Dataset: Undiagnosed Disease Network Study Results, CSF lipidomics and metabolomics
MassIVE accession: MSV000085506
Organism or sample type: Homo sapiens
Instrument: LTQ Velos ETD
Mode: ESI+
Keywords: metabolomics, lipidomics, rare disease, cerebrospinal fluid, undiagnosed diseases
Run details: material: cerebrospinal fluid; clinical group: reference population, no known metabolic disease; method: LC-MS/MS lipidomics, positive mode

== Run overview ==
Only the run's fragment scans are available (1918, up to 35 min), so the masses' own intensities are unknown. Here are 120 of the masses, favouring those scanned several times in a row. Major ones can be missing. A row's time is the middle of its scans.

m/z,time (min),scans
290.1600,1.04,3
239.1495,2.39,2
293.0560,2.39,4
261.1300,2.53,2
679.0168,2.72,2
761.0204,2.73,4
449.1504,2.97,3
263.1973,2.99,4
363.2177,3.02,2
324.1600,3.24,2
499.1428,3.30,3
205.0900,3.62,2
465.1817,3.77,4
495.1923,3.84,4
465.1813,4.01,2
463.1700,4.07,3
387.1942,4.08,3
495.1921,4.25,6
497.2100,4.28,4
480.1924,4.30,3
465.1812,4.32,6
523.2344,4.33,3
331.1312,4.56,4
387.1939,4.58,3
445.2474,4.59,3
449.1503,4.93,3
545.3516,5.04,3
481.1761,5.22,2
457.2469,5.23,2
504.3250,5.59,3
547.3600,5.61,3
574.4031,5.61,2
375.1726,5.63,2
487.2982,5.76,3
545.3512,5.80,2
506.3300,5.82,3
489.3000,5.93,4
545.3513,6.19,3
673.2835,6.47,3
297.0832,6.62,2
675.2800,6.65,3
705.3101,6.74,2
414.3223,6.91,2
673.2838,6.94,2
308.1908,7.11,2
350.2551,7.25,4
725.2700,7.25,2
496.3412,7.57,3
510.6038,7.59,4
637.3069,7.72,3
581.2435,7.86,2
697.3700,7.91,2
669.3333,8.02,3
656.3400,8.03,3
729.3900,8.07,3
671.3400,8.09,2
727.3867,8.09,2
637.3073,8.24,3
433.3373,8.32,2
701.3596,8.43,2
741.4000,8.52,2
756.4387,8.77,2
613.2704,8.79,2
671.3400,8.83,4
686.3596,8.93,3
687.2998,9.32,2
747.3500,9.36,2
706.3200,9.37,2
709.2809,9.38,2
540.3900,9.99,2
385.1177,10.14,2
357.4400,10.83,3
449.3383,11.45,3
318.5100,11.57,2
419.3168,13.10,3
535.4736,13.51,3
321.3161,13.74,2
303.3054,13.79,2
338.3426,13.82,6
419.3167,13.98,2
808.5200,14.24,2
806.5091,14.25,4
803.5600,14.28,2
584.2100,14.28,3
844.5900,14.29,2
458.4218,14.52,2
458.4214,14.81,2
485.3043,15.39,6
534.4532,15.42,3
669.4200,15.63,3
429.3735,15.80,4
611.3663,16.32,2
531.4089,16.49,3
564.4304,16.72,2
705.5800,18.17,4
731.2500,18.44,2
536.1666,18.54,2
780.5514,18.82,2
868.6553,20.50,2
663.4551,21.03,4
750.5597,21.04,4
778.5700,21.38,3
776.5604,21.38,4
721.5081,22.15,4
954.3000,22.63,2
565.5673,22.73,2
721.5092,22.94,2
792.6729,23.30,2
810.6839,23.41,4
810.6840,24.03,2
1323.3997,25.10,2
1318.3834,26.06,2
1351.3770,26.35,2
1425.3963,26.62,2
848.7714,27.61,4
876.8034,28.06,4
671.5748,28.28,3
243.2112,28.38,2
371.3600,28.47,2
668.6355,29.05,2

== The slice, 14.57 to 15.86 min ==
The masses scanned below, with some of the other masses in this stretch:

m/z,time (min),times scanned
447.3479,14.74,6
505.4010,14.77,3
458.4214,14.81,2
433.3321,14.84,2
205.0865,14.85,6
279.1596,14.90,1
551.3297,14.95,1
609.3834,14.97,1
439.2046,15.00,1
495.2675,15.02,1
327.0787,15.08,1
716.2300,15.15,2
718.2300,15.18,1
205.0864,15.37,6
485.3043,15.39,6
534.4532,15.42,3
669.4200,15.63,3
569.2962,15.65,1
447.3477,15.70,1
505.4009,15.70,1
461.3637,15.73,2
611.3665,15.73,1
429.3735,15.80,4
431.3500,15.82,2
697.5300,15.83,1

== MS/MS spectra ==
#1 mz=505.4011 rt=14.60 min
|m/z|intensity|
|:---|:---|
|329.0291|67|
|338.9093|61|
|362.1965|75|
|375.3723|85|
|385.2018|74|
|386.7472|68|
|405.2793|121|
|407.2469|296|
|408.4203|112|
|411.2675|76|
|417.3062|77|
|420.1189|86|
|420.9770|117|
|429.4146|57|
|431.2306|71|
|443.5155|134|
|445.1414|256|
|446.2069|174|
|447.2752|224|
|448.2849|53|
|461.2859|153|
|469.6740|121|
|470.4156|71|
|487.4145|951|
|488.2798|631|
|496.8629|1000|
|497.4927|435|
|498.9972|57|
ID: Best ion formula, uncertain: C30H53N2O4+. A better scan would help confirm this. Much of the strong signal is not assigned to this ion.

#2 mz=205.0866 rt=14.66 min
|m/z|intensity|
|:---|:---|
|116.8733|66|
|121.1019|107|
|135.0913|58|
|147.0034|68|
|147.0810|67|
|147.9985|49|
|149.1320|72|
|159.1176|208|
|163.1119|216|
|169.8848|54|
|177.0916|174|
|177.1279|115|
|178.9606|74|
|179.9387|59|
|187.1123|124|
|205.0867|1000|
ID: Best ion formula, uncertain: C12H13O3+. A better scan would help confirm this.

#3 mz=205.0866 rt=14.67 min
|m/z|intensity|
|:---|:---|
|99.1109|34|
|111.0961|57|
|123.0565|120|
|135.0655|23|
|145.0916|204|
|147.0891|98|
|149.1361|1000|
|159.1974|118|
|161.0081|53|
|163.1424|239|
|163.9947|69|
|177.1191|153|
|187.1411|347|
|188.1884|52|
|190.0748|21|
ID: Composition C12H13O3+; not identified further. A better scan would help confirm this. Much of the strong signal is not assigned to this ion.

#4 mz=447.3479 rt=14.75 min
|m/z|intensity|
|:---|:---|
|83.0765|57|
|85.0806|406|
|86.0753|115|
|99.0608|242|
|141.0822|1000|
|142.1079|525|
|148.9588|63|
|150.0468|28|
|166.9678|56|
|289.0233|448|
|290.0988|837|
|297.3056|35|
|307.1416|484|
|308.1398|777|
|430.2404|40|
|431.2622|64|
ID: Best ion formula, uncertain: C28H47O4+. A better scan would help confirm this. Much of the strong signal is not assigned to this ion.

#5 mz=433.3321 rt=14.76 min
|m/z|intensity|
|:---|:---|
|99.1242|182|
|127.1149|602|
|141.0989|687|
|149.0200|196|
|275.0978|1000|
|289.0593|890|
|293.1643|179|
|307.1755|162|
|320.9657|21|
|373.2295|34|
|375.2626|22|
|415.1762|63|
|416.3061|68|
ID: Composition C27H45O4+; not identified further. A better scan would help confirm this. Much of the strong signal is not assigned to this ion.

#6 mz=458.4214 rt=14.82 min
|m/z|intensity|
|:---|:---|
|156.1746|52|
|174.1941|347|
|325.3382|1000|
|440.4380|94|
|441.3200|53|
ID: Best ion formula, uncertain: C27H56NO4+.

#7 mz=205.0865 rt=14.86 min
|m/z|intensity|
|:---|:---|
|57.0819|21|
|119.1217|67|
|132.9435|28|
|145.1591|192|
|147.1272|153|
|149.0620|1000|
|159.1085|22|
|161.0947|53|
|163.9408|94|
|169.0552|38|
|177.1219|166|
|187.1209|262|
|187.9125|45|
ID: Best ion formula, uncertain: C12H13O3+. A better scan would help confirm this. Much of the strong signal is not assigned to this ion.

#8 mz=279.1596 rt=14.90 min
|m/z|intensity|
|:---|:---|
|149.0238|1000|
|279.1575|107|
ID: Ion C16H23O4+, likely [M+H]+ of C16H22O4; structure open. Likely class: Benzene and substituted derivatives.
Possible structures for C16H22O4 [M+H]+ (probability): 30% Dibutyl phthalate, CCCCOC(=O)c1ccccc1C(=O)OCCCC; 7% Octyl hydrogen phthalate, CCCCCCCCOC(=O)c1ccccc1C(=O)O; 6% Diisobutyl phthalate, CC(C)COC(=O)c1ccccc1C(=O)OCC(C)C; 57% other
Peak assignments: 279.1575 C16H23O4+ (precursor); 149.0238 C8H5O3+

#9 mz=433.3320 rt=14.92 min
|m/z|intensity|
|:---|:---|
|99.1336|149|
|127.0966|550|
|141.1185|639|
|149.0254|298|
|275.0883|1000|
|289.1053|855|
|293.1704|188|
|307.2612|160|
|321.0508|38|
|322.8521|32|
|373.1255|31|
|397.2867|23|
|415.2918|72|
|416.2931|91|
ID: Composition C27H45O4+; not identified further. A better scan would help confirm this. Much of the strong signal is not assigned to this ion.

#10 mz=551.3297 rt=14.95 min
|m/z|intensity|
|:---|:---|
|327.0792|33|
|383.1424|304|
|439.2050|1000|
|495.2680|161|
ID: [M+H]+ of C34H47O4P; best candidate, uncertain: bis(2,4-ditert-butylphenyl) phenyl phosphate, CC(C)(C)c1ccc(OP(=O)(Oc2ccccc2)Oc2ccc(C(C)(C)C)cc2C(C)(C)C)c(C(C)(C)C)c1. Likely class: Organic phosphoric acids and derivatives.
Possible structures for C34H47O4P [M+H]+ (probability): 55% bis(2,4-ditert-butylphenyl) phenyl phosphate, CC(C)(C)c1ccc(OP(=O)(Oc2ccccc2)Oc2ccc(C(C)(C)C)cc2C(C)(C)C)c(C(C)(C)C)c1; 45% other
Peak assignments: 495.2680 C30H40O4P+; 439.2050 C26H32O4P+; 383.1424 C22H24O4P+

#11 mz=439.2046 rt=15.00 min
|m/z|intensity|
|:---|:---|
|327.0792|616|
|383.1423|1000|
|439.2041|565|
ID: Ion C26H32O4P+, likely [M+H]+ of C26H31O4P; structure open.
Peak assignments: 439.2041 C26H32O4P+ (precursor); 383.1423 C22H24O4P+; 327.0792 C18H16O4P+

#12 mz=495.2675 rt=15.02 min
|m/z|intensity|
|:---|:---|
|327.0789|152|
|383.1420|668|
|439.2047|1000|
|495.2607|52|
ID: [M+H]+ of C30H39O4P; best candidate, uncertain: tris(4-tert-butylphenyl) phosphate, CC(C)(C)c1ccc(OP(=O)(Oc2ccc(C(C)(C)C)cc2)Oc2ccc(C(C)(C)C)cc2)cc1.
Possible structures for C30H39O4P [M+H]+ (probability): 53% tris(4-tert-butylphenyl) phosphate, CC(C)(C)c1ccc(OP(=O)(Oc2ccc(C(C)(C)C)cc2)Oc2ccc(C(C)(C)C)cc2)cc1; 9% Tris(tert-butylphenyl) phosphate, CC(C)(C)c1ccccc1OP(=O)(Oc1ccccc1C(C)(C)C)Oc1ccccc1C(C)(C)C; 6% tris[4-(2-methylpropyl)phenyl] phosphate, CC(C)Cc1ccc(OP(=O)(Oc2ccc(CC(C)C)cc2)Oc2ccc(CC(C)C)cc2)cc1; 32% other
Peak assignments: 439.2047 C26H32O4P+; 383.1420 C22H24O4P+; 327.0789 C18H16O4P+

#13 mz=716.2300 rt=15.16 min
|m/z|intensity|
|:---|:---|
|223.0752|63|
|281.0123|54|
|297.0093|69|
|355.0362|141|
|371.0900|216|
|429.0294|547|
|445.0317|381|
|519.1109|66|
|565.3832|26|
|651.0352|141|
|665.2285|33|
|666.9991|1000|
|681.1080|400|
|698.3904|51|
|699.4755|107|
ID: Reads as siloxane background ion. A better scan would help confirm this.

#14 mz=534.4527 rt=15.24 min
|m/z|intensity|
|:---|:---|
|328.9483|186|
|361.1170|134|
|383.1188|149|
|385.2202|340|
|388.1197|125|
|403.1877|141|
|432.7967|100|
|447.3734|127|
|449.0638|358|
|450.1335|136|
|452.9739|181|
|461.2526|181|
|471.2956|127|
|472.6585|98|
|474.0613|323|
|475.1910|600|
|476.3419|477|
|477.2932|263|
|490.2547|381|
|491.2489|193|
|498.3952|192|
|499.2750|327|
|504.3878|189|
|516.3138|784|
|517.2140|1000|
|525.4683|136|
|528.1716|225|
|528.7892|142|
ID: Best ion formula, uncertain: C33H60NO4+. A better scan would help confirm this. Much of the strong signal is not assigned to this ion.

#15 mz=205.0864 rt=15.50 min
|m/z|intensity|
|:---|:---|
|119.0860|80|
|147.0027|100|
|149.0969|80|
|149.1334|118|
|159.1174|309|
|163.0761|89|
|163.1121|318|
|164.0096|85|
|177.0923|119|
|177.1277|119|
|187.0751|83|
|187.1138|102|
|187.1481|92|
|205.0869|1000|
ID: Best ion formula, uncertain: C12H13O3+. A better scan would help confirm this.

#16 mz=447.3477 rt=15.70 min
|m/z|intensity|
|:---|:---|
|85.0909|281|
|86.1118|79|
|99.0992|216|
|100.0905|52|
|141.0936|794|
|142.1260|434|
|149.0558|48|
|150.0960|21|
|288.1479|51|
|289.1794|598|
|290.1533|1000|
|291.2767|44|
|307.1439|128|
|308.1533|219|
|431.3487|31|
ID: Composition C28H47O4+; not identified further. Much of the strong signal is not assigned to this ion.

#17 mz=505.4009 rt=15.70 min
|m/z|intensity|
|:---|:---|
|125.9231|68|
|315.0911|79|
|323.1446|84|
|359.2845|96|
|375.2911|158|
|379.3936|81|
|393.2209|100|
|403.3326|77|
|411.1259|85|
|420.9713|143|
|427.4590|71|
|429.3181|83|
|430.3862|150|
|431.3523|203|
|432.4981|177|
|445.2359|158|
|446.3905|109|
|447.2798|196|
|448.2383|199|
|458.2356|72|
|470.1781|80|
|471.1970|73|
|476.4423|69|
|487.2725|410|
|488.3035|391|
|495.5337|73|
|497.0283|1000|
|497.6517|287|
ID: Best ion formula, uncertain: C30H53N2O4+. A better scan would help confirm this. Much of the strong signal is not assigned to this ion.

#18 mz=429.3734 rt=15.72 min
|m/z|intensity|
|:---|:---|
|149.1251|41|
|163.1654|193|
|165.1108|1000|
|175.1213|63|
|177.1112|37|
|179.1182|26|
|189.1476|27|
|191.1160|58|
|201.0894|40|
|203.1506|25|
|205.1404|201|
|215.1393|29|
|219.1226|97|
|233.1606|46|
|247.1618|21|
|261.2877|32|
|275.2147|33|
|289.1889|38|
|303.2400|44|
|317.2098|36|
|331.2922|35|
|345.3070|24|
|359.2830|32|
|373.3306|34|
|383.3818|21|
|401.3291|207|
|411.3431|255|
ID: Best ion formula, uncertain: C29H49O2+. A better scan would help confirm this. Much of the strong signal is not assigned to this ion.

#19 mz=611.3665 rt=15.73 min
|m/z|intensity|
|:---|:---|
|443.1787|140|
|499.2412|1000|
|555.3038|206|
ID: Best ion formula, uncertain: C40H52O3P+. Likely class: Benzene and substituted derivatives.
Possible structures for C40H51O3P [M+H]+ (probability): 10% CC(C)(C)c1ccc(OP(Oc2ccc(-c3ccccc3)cc2)Oc2ccc(C(C)(C)C)cc2C(C)(C)C)c(C(C)(C)C)c1 (in silico); 90% other
Peak assignments: 555.3038 C36H44O3P+; 499.2412 C32H36O3P+; 443.1787 C28H28O3P+

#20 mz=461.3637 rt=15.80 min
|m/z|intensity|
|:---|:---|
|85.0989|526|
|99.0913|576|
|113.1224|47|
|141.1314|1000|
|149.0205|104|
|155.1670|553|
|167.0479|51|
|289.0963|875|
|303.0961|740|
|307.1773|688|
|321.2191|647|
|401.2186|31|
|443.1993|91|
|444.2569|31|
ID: Best ion formula, uncertain: C29H49O4+. A better scan would help confirm this. Much of the strong signal is not assigned to this ion.

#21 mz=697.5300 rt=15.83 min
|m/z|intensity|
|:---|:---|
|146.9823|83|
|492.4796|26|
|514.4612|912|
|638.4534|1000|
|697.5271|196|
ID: [M+Na]+ of SM 32:1;O2, C37H75N2O6P.
Peak assignments: 697.5271 C37H75N2NaO6P+ (precursor); 638.4534 C34H66NNaO6P+; 514.4612 C32H61NNaO2+; 146.9823 C2H5NaO4P+

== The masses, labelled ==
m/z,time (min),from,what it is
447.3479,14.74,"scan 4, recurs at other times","tentatively C28H47O4+ (the spectrum may be mixed) (perhaps background, or a peak's tail)"
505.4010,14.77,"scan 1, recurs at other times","tentatively C30H53N2O4+ (the spectrum may be mixed) (perhaps background, or a peak's tail)"
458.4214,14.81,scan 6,tentatively C27H56NO4+
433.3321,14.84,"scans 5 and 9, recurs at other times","probably C27H45O4+ (the spectrum may be mixed) (perhaps background, or a peak's tail)"
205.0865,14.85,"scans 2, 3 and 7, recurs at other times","tentatively C12H13O3+ (perhaps background, or a peak's tail)"
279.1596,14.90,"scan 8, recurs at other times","probably C16H22O4 [M+H]+ (perhaps background, or a peak's tail)"
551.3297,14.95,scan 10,"tentatively bis(2,4-ditert-butylphenyl) phenyl phosphate, C34H47O4P [M+H]+, usually a lab contaminant"
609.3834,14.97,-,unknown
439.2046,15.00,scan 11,probably C26H31O4P [M+H]+
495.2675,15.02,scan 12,"tentatively tris(4-tert-butylphenyl) phosphate, C30H39O4P [M+H]+, usually a lab contaminant"
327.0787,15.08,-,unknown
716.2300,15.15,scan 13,probably a siloxane background ion
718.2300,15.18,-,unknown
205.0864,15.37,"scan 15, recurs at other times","tentatively C12H13O3+ (perhaps background, or a peak's tail)"
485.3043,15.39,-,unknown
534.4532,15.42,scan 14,tentatively C33H60NO4+ (the spectrum may be mixed)
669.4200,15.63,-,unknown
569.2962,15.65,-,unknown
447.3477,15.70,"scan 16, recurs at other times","probably C28H47O4+ (the spectrum may be mixed) (perhaps background, or a peak's tail)"
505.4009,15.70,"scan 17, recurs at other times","tentatively C30H53N2O4+ (the spectrum may be mixed) (perhaps background, or a peak's tail)"
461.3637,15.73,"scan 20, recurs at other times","tentatively C29H49O4+ (the spectrum may be mixed) (perhaps background, or a peak's tail)"
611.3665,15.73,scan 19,tentatively C40H52O3P+
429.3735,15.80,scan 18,tentatively C29H49O2+ (the spectrum may be mixed)
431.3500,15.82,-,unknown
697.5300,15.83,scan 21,"SM 32:1;O2, C37H75N2O6P [M+Na]+"